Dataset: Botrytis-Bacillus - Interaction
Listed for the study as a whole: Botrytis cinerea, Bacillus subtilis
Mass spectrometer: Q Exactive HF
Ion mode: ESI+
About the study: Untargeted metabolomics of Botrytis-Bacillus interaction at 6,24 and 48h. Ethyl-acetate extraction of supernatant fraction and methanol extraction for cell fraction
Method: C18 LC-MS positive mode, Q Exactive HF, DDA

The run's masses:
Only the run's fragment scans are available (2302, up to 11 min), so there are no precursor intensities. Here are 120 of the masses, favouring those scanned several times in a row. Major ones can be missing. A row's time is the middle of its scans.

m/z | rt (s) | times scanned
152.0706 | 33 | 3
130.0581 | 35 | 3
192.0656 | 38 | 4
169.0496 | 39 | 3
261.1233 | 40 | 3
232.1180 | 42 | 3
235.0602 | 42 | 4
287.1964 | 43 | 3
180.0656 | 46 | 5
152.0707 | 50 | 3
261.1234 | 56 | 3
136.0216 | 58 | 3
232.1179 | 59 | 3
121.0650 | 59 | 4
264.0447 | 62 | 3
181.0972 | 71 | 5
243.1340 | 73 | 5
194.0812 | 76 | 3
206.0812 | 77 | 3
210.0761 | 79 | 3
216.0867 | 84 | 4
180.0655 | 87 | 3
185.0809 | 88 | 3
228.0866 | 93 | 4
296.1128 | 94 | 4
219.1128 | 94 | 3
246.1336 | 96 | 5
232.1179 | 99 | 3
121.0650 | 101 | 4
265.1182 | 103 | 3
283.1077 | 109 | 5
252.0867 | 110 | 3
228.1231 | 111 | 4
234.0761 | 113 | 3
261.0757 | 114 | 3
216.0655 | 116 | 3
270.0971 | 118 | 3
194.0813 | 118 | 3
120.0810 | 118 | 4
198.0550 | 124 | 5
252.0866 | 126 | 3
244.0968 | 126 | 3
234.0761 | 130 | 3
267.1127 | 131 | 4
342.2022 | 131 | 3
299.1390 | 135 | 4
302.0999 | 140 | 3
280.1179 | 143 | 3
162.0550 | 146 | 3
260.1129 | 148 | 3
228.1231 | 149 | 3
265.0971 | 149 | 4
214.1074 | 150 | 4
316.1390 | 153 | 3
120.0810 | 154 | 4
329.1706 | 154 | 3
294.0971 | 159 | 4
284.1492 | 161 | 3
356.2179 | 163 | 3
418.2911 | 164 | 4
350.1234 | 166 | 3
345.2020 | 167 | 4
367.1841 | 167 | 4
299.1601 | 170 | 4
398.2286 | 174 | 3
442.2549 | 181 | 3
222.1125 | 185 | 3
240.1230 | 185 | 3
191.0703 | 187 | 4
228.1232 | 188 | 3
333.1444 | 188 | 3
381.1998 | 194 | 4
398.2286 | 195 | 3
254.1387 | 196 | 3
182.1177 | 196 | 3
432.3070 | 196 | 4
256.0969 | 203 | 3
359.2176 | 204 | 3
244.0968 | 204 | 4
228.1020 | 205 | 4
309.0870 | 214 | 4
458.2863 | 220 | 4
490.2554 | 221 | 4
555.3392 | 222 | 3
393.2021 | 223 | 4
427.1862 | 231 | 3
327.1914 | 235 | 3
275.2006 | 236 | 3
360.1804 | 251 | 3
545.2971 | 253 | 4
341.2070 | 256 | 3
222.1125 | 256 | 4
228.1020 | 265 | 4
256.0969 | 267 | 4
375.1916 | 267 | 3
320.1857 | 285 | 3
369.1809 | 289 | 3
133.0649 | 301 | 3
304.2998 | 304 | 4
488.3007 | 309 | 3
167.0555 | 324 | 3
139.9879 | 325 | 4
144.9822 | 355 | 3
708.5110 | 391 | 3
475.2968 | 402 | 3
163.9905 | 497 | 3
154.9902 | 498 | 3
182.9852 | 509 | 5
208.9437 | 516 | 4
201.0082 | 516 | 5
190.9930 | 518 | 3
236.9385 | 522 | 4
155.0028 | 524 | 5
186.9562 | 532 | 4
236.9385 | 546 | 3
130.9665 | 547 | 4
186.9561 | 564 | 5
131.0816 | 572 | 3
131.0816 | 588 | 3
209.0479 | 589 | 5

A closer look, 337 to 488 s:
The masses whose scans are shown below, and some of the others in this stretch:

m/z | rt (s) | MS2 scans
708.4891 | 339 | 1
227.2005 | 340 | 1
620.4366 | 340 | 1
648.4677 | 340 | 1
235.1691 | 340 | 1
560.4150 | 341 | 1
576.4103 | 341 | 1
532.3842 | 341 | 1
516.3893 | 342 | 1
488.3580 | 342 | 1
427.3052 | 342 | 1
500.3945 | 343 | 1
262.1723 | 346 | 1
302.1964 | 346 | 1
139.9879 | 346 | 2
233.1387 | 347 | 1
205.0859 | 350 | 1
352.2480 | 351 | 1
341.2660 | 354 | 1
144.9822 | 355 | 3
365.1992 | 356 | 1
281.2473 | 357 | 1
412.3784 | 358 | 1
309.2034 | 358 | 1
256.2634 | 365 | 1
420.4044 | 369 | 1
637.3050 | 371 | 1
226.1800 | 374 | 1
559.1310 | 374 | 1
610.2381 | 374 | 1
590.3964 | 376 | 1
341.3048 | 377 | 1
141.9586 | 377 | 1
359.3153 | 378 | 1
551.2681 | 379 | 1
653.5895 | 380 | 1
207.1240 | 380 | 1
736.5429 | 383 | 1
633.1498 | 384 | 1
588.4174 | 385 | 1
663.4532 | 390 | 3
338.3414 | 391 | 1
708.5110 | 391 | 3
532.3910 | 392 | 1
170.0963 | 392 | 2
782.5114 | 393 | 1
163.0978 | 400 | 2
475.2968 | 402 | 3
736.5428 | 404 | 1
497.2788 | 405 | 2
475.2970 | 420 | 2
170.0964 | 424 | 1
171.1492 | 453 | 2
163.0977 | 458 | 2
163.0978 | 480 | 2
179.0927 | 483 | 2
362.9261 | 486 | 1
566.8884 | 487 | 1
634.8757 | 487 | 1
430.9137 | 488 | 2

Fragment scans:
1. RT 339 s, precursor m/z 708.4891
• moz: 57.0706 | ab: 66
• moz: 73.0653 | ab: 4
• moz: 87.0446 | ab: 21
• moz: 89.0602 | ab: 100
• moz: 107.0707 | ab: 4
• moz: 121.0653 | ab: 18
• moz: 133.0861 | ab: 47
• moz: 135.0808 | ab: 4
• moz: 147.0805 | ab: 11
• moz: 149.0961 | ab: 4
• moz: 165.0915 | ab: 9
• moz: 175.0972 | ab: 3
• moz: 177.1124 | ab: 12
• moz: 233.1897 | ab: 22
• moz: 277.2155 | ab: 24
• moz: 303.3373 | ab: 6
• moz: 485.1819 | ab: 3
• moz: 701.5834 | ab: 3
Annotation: Likely Octoxynol-11, CC(C)(C)CC(C)(C)c1ccc(OCCOCCOCCOCCOCCOCCOCCOCCOCCOCCOCCO)cc1 (C36H66O12, [M+NH4]+). Confidence 0.75. Likely class: Benzene and substituted derivatives.
Candidates for C36H66O12 [M+NH4]+, with the chance of each: Octoxynol-11, CC(C)(C)CC(C)(C)c1ccc(OCCOCCOCCOCCOCCOCCOCCOCCOCCOCCOCCO)cc1: 75% | CCCCCCCCc1ccc(OCCOCCOCCOCCOCCOCCOCCOCCOCCOCCOCCO)cc1: 3% | not listed: 22%
Fragment ions: m/z 57.0706 C4H9+ (*C(C)(C)C) | m/z 73.0653 C4H9O+ | m/z 87.0446 C4H7O2+ | m/z 89.0602 C4H9O2+ (*CCOCCO) | m/z 107.0707 C4H11O3+ (*OCCOCCO) | m/z 121.0653 C8H9O+ | m/z 133.0861 C6H13O3+ (*CCOCCOCCO) | m/z 147.0805 C10H11O+ | m/z 165.0915 C10H13O2+ | m/z 177.1124 C8H17O4+ (*CCOCCOCCOCCO) | m/z 233.1897 C16H25O+ (*CCOc1ccc(C(C)(C)CC(C)(C)C)cc1)

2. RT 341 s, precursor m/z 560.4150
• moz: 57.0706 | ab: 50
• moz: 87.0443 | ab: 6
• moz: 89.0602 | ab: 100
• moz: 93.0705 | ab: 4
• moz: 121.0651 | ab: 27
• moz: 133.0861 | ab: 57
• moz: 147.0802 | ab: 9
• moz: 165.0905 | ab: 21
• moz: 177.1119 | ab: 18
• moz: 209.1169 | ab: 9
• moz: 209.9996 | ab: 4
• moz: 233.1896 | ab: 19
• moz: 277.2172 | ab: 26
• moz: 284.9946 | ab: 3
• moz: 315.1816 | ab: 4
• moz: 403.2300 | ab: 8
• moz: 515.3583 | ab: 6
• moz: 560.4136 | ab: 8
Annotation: [M+NH4]+ of C30H54O8; best candidate, uncertain: CCOCCOCCOCCOCCOCCOCCOCCOc1ccc(C(C)(C)CC(C)(C)C)cc1. Confidence 0.56.
Candidates for C30H54O8 [M+NH4]+, with the chance of each: CCOCCOCCOCCOCCOCCOCCOCCOc1ccc(C(C)(C)CC(C)(C)C)cc1: 56% | not listed: 44%
Fragment ions: m/z 57.0706 C4H9+ | m/z 87.0443 C4H7O2+ | m/z 121.0651 C8H9O+ | m/z 147.0802 C10H11O+ | m/z 165.0905 C10H13O2+ | m/z 209.1169 C12H17O3+ | m/z 233.1896 C16H25O+ | m/z 277.2172 C18H29O2+ | m/z 515.3583 C28H51O8+ (loss of C2H7N) | m/z 560.4136 precursor

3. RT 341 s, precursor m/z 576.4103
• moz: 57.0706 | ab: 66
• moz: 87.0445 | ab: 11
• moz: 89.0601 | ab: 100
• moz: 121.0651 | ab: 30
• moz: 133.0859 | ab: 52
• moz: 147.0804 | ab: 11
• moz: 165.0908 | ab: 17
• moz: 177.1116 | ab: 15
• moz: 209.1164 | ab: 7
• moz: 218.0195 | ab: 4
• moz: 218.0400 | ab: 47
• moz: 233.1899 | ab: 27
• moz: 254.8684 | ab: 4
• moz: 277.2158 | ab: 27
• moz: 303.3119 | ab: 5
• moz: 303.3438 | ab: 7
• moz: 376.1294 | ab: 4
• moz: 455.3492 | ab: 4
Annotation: [M+NH4]+ of C30H54O9; best candidate, uncertain: Anapoe-X-114, CC(C)(C)CC(C)(C)c1ccc(OCCOCCOCCOCCOCCOCCOCCOCCO)cc1. Confidence 0.51.
Candidates for C30H54O9 [M+NH4]+, with the chance of each: Anapoe-X-114, CC(C)(C)CC(C)(C)c1ccc(OCCOCCOCCOCCOCCOCCOCCOCCO)cc1: 51% | CCCCCCCCc1ccc(OCCOCCOCCOCCOCCOCCOCCOCCO)cc1: 11% | not listed: 38%
Fragment ions: m/z 57.0706 C4H9+ | m/z 87.0445 C4H7O2+ | m/z 89.0601 C4H9O2+ | m/z 121.0651 C8H9O+ | m/z 133.0859 C6H13O3+ | m/z 147.0804 C10H11O+ | m/z 165.0908 C10H13O2+ | m/z 177.1116 C8H17O4+ | m/z 233.1899 C16H25O+

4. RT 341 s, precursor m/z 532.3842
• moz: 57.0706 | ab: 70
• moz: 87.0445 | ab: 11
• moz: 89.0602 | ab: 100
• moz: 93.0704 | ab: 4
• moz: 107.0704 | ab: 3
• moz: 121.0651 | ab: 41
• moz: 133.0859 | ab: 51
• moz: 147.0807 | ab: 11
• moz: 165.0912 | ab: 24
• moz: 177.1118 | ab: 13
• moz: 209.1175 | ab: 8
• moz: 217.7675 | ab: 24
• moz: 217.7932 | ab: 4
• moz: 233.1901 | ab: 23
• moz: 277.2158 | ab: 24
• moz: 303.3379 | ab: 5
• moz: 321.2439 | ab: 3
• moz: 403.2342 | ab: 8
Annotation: Likely CC(C)(C)CC(C)(C)c1ccc(OCCOCCOCCOCCOCCOCCOCCO)cc1 (C28H50O8, [M+NH4]+). Confidence 0.77. Likely class: Benzene and substituted derivatives.
Candidates for C28H50O8 [M+NH4]+, with the chance of each: CC(C)(C)CC(C)(C)c1ccc(OCCOCCOCCOCCOCCOCCOCCO)cc1: 77% | not listed: 23%
Fragment ions: m/z 57.0706 C4H9+ (*C(C)(C)C) | m/z 87.0445 C4H7O2+ | m/z 121.0651 C8H9O+ | m/z 147.0807 C10H11O+ | m/z 165.0912 C10H13O2+ | m/z 209.1175 C12H17O3+ | m/z 233.1901 C16H25O+ (*CCOc1ccc(C(C)(C)CC(C)(C)C)cc1) | m/z 403.2342 C20H35O8+ (*c1ccc(OCCOCCOCCOCCOCCOCCOCCO)cc1)

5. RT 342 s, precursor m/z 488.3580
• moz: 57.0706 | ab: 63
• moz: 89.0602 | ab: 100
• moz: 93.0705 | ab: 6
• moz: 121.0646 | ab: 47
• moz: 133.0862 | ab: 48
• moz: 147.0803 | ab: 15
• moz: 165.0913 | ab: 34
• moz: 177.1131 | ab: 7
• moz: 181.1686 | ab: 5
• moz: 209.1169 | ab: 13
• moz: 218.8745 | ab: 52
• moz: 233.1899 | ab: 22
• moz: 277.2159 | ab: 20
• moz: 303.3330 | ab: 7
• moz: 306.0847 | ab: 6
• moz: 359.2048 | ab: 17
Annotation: Likely CC(C)(C)CC(C)(C)c1ccc(OCCOCCOCCOCCOCCOCCO)cc1 (C26H46O7, [M+NH4]+). Confidence 0.76. Likely class: Benzene and substituted derivatives.
Candidates for C26H46O7 [M+NH4]+, with the chance of each: CC(C)(C)CC(C)(C)c1ccc(OCCOCCOCCOCCOCCOCCO)cc1: 76% | not listed: 24%
Fragment ions: m/z 57.0706 C4H9+ (*C(C)(C)C) | m/z 93.0705 C7H9+ | m/z 121.0646 C8H9O+ | m/z 147.0803 C10H11O+ | m/z 165.0913 C10H13O2+ | m/z 209.1169 C12H17O3+ | m/z 233.1899 C16H25O+ (*CCOc1ccc(C(C)(C)CC(C)(C)C)cc1)

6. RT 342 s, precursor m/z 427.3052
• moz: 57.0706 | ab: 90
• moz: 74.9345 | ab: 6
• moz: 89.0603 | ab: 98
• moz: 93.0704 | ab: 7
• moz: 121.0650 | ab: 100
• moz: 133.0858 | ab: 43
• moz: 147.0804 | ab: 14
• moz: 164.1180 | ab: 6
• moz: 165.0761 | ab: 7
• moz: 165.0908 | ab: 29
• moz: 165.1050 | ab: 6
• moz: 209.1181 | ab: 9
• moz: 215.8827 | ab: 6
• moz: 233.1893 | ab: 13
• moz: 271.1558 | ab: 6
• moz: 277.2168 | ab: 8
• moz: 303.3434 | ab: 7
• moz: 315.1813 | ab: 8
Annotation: [M+H]+ of C24H42O6; best candidate, uncertain: CC(C)(C)CC(C)(C)c1ccc(OCCOCCOCCOCCOCCO)cc1. Confidence 0.68.
Candidates for C24H42O6 [M+H]+, with the chance of each: CC(C)(C)CC(C)(C)c1ccc(OCCOCCOCCOCCOCCO)cc1: 68% | not listed: 32%
Fragment ions: m/z 57.0706 C4H9+ | m/z 93.0704 C7H9+ | m/z 121.0650 C8H9O+ | m/z 147.0804 C10H11O+ | m/z 165.0761 C6H13O5+ | m/z 165.0908 C10H13O2+ | m/z 209.1181 C12H17O3+ | m/z 277.2168 C18H29O2+ | m/z 315.1813 C16H27O6+

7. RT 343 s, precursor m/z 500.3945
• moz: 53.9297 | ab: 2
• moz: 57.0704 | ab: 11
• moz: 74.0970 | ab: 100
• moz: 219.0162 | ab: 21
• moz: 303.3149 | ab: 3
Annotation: Candidate ion formulas, none certain: C28H54NO6+ 0.74. Under C28H54NO6+: fragments: 74.0970 C4H12N+, 57.0704 C4H9+. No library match.

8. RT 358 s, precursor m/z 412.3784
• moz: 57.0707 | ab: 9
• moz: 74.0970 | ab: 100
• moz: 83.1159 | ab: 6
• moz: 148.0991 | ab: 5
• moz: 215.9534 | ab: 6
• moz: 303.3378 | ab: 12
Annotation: Ion formula probably C25H50NO3+. Confidence 0.82.
Fragment ions: m/z 57.0707 C4H9+ | m/z 74.0970 C4H12N+

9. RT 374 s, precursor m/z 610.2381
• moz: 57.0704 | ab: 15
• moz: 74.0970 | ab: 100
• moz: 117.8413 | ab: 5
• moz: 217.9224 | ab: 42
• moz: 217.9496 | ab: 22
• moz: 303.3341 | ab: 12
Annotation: By mass alone: 74.0970 C4H12N+, 57.0704 C4H9+. No formula scored well. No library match.

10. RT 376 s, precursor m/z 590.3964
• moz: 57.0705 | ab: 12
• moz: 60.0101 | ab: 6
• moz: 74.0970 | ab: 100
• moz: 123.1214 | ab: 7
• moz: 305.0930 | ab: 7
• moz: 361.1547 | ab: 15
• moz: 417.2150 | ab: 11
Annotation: By mass alone: 74.0970 C4H12N+, 57.0705 C4H9+. No formula scored well. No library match.

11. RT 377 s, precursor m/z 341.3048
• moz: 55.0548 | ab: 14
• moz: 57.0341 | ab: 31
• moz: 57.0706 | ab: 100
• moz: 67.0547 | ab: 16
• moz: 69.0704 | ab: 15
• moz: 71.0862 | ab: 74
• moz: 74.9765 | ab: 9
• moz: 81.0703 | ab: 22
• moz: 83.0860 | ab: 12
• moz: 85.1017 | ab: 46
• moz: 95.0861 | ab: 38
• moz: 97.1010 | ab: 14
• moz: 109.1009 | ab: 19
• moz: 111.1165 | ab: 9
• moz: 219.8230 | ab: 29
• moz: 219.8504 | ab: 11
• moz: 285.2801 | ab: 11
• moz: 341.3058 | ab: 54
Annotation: Likely the lipid MG 18:0 (C21H42O4, [M+H-H2O]+). Confidence 0.80.
Fragment ions: m/z 55.0548 C4H7+ | m/z 57.0341 C3H5O+ | m/z 57.0706 C4H9+ | m/z 67.0547 C5H7+ | m/z 69.0704 C5H9+ | m/z 71.0862 C5H11+ | m/z 81.0703 C6H9+ | m/z 83.0860 C6H11+ | m/z 85.1017 C6H13+ | m/z 95.0861 C7H11+ | m/z 97.1010 C7H13+ | m/z 109.1009 C8H13+ | m/z 111.1165 C8H15+ | m/z 285.2801 C18H37O2+ (loss of C3H4O) | m/z 341.3058 precursor

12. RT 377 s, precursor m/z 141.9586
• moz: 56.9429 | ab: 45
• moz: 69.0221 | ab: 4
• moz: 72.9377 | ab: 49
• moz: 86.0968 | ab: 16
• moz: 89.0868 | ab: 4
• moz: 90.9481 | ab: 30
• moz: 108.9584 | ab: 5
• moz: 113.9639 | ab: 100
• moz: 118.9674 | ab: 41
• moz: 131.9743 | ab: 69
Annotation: Reads as inorganic or metal-containing ion. Confidence 0.80.

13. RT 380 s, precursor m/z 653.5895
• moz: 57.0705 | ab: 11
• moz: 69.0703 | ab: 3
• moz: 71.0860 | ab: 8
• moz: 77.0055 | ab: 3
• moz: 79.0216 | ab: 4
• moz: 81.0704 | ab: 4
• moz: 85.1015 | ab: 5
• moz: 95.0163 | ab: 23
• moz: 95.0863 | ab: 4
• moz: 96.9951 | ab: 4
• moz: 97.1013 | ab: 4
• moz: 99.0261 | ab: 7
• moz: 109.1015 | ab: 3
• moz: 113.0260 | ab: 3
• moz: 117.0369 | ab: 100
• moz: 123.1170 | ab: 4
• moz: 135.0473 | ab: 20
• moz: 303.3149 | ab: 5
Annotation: By mass alone: 71.0860 C5H11+, 57.0705 C4H9+. Candidate ion formulas, none certain: C41H81O3S+ 0.32. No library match.

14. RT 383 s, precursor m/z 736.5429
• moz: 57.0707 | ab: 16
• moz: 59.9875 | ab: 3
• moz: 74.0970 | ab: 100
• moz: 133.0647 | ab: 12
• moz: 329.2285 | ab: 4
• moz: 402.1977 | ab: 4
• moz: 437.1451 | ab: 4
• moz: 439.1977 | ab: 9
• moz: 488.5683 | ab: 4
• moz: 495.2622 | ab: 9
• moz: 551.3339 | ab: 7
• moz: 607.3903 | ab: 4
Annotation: Ion formula probably C51H71NNaO+. This scan alone may not settle the call. Confidence 0.83.
Fragment ions: m/z 57.0707 C4H9+ | m/z 74.0970 C4H12N+ | m/z 133.0647 C9H9O+

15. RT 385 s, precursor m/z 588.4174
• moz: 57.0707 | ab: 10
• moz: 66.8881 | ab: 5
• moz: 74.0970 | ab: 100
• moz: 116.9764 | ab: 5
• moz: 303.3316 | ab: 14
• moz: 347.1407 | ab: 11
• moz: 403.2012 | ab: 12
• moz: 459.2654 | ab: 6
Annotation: By mass alone: 74.0970 C4H12N+. Candidate ion formulas, none certain: C35H59NO4P+ 0.13. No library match.

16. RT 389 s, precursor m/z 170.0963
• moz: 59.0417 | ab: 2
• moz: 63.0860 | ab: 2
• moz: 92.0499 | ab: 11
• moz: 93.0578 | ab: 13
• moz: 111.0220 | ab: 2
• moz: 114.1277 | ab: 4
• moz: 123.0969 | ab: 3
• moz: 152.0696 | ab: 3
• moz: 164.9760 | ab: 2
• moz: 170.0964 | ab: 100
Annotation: The ion is C12H12N+. This scan alone may not settle the call. Confidence 0.98.
Fragment ions: m/z 92.0499 C6H6N+ (loss of C6H6) | m/z 93.0578 C6H7N+• | m/z 170.0964 precursor

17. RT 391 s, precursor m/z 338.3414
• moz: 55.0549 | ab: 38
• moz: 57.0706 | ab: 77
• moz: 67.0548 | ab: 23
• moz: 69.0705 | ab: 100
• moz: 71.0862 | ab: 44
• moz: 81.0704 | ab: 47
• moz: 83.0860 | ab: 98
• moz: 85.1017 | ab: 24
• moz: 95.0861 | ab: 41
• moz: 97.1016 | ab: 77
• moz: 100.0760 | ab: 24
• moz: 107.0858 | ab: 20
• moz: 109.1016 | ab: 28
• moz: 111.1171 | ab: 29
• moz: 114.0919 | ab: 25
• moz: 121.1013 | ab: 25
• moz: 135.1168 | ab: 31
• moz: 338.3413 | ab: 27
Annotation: Ion C22H44NO+, likely [M+H]+ of C22H43NO; structure open. Confidence 0.92.
Fragment ions: m/z 55.0549 C4H7+ | m/z 57.0706 C4H9+ | m/z 67.0548 C5H7+ | m/z 69.0705 C5H9+ | m/z 71.0862 C5H11+ | m/z 81.0704 C6H9+ | m/z 83.0860 C6H11+ | m/z 85.1017 C6H13+ | m/z 95.0861 C7H11+ | m/z 97.1016 C7H13+ | m/z 100.0760 C5H10NO+ | m/z 107.0858 C8H11+ | m/z 109.1016 C8H13+ | m/z 111.1171 C8H15+ | m/z 114.0919 C6H12NO+ | m/z 121.1013 C9H13+ | m/z 135.1168 C10H15+ | m/z 338.3413 precursor

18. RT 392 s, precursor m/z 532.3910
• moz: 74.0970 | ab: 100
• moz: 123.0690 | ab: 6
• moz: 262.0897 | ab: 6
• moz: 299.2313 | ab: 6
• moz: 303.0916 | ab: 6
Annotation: Ion formula probably C32H55NO3P+. This scan alone may not settle the call. Confidence 0.89.

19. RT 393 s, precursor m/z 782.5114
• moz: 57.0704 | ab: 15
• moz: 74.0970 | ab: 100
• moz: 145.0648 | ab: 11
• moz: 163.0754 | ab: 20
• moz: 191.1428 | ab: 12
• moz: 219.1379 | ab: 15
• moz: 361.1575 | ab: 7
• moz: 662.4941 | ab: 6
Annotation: By mass alone: 74.0970 C4H12N+, 57.0704 C4H9+. No formula scored well. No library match.

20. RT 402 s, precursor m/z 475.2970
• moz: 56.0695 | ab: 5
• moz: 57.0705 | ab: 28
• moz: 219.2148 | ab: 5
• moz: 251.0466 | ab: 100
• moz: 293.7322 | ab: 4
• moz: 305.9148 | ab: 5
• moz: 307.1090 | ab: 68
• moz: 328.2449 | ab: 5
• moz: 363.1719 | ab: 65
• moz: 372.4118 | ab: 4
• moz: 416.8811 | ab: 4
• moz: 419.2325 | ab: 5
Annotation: [M+H]+ of C28H43O4P; best candidate, uncertain: bis(2,4-ditert-butylphenyl) hydrogen phosphate, CC(C)(C)c1ccc(OP(=O)(O)Oc2ccc(C(C)(C)C)cc2C(C)(C)C)c(C(C)(C)C)c1. Confidence 0.57.
Candidates for C28H43O4P [M+H]+, with the chance of each: bis(2,4-ditert-butylphenyl) hydrogen phosphate, CC(C)(C)c1ccc(OP(=O)(O)Oc2ccc(C(C)(C)C)cc2C(C)(C)C)c(C(C)(C)C)c1: 57% | not listed: 43%
Fragment ions: m/z 57.0705 C4H9+ | m/z 251.0466 C12H12O4P+ | m/z 363.1719 C20H28O4P+

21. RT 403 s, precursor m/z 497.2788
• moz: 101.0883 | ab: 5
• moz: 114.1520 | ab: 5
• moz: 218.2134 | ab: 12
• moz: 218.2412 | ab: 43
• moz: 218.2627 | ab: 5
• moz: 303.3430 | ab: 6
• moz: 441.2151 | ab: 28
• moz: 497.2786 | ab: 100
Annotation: Appears at about the same time as scan 20, and together they fit one molecule, C28H43O4P, as [M+H]+ there and [M+Na]+ here. Going by this scan only: Ion formula probably C24H41N4O5S+. This scan alone may not settle the call.

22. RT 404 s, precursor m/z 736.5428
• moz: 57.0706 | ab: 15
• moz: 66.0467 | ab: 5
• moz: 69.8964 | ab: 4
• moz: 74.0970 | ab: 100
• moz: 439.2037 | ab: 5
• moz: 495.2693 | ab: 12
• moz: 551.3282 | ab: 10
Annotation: Ion formula probably C51H71NNaO+. This scan alone may not settle the call. Confidence 0.70.
Fragment ions: m/z 57.0706 C4H9+ | m/z 74.0970 C4H12N+ | m/z 439.2037 C31H28NaO+ | m/z 551.3282 C39H44NaO+

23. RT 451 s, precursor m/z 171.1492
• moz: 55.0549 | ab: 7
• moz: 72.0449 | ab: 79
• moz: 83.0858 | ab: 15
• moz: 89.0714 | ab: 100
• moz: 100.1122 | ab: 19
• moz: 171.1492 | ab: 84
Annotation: Ion C9H19N2O+, likely [M+H]+ of C9H18N2O; structure open. Confidence 0.90.
Candidates for C9H18N2O [M+H]+, with the chance of each: 3-Cyclohexyl-1,1-dimethylurea, CN(C)C(=O)NC1CCCCC1: 28% | not listed: 72%
Fragment ions: m/z 55.0549 C4H7+ | m/z 72.0449 C3H6NO+ (loss of C6H13N) | m/z 83.0858 C6H11+ (loss of C3H8N2O) | m/z 89.0714 C3H9N2O+ (loss of C6H10) | m/z 100.1122 C6H14N+ (loss of C3H5NO) | m/z 171.1492 precursor

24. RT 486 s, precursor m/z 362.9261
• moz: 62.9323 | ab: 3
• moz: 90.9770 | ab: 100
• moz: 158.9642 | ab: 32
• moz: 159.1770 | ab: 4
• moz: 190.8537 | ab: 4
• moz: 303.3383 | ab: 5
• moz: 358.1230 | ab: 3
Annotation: Reads as salt cluster ion. Confidence 0.65.

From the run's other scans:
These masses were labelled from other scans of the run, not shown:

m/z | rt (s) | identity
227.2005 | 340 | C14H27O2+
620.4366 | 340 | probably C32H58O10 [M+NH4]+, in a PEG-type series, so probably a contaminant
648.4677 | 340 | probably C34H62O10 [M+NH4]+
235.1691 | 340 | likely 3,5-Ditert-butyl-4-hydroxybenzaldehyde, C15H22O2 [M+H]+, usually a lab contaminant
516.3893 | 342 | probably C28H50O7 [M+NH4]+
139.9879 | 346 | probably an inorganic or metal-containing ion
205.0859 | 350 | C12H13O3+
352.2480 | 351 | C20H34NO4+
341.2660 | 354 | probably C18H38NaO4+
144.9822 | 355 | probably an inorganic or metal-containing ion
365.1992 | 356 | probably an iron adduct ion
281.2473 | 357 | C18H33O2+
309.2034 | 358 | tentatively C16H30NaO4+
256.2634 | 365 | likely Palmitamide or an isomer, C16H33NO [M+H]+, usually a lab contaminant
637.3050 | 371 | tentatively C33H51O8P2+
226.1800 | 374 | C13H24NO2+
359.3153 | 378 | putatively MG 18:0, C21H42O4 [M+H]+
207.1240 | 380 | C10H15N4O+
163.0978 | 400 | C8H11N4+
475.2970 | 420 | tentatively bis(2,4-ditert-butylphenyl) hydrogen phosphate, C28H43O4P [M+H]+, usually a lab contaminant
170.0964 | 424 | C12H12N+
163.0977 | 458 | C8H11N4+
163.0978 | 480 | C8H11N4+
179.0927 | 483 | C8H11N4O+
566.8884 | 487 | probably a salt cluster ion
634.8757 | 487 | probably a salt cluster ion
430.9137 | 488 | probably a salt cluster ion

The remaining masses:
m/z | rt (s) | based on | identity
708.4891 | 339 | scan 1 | likely Octoxynol-11, C36H66O12 [M+NH4]+, usually a lab contaminant
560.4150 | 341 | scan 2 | tentatively CCOCCOCCOCCOCCOCCOCCOCCOc1ccc(C(C)(C)CC(C)(C)C)cc1, C30H54O8 [M+NH4]+, usually a lab contaminant
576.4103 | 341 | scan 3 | tentatively Anapoe-X-114, C30H54O9 [M+NH4]+, usually a lab contaminant
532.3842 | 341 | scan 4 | likely CC(C)(C)CC(C)(C)c1ccc(OCCOCCOCCOCCOCCOCCOCCO)cc1, C28H50O8 [M+NH4]+, usually a lab contaminant
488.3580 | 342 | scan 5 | likely CC(C)(C)CC(C)(C)c1ccc(OCCOCCOCCOCCOCCOCCO)cc1, C26H46O7 [M+NH4]+, usually a lab contaminant
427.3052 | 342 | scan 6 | tentatively CC(C)(C)CC(C)(C)c1ccc(OCCOCCOCCOCCOCCO)cc1, C24H42O6 [M+H]+, usually a lab contaminant
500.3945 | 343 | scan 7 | unknown
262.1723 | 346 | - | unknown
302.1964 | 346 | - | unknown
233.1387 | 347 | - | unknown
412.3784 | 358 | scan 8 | tentatively C25H50NO3+
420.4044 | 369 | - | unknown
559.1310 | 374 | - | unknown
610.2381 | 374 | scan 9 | unknown
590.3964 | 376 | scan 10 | unknown
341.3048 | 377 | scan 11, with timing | probably [M+H-H2O]+ of the molecule that gives 359.3153 (putatively MG 18:0)
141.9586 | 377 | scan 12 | probably an inorganic or metal-containing ion
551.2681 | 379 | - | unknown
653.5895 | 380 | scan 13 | unknown
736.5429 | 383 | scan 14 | tentatively C51H71NNaO+
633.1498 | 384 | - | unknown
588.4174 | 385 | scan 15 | unknown
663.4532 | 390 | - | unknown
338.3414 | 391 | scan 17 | probably C22H43NO [M+H]+
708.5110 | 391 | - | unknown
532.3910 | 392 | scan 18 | tentatively C32H55NO3P+
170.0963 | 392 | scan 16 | probably C12H12N+
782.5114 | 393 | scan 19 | unknown
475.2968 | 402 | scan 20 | tentatively bis(2,4-ditert-butylphenyl) hydrogen phosphate, C28H43O4P [M+H]+, usually a lab contaminant
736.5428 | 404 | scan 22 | tentatively C51H71NNaO+
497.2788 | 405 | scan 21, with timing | tentatively C24H41N4O5S+, though it may just be [M+Na]+ of the molecule that gives 475.2968 (C28H43O4P), usually a lab contaminant
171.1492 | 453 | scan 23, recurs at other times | probably C9H18N2O [M+H]+ (perhaps background, or a peak's tail)
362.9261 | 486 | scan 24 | probably a salt cluster ion

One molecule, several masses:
- At 378 s, 2 masses probably come from one molecule, putatively MG 18:0 (C21H42O4): 359.3153 [M+H]+ and 341.3048 [M+H-H2O]+.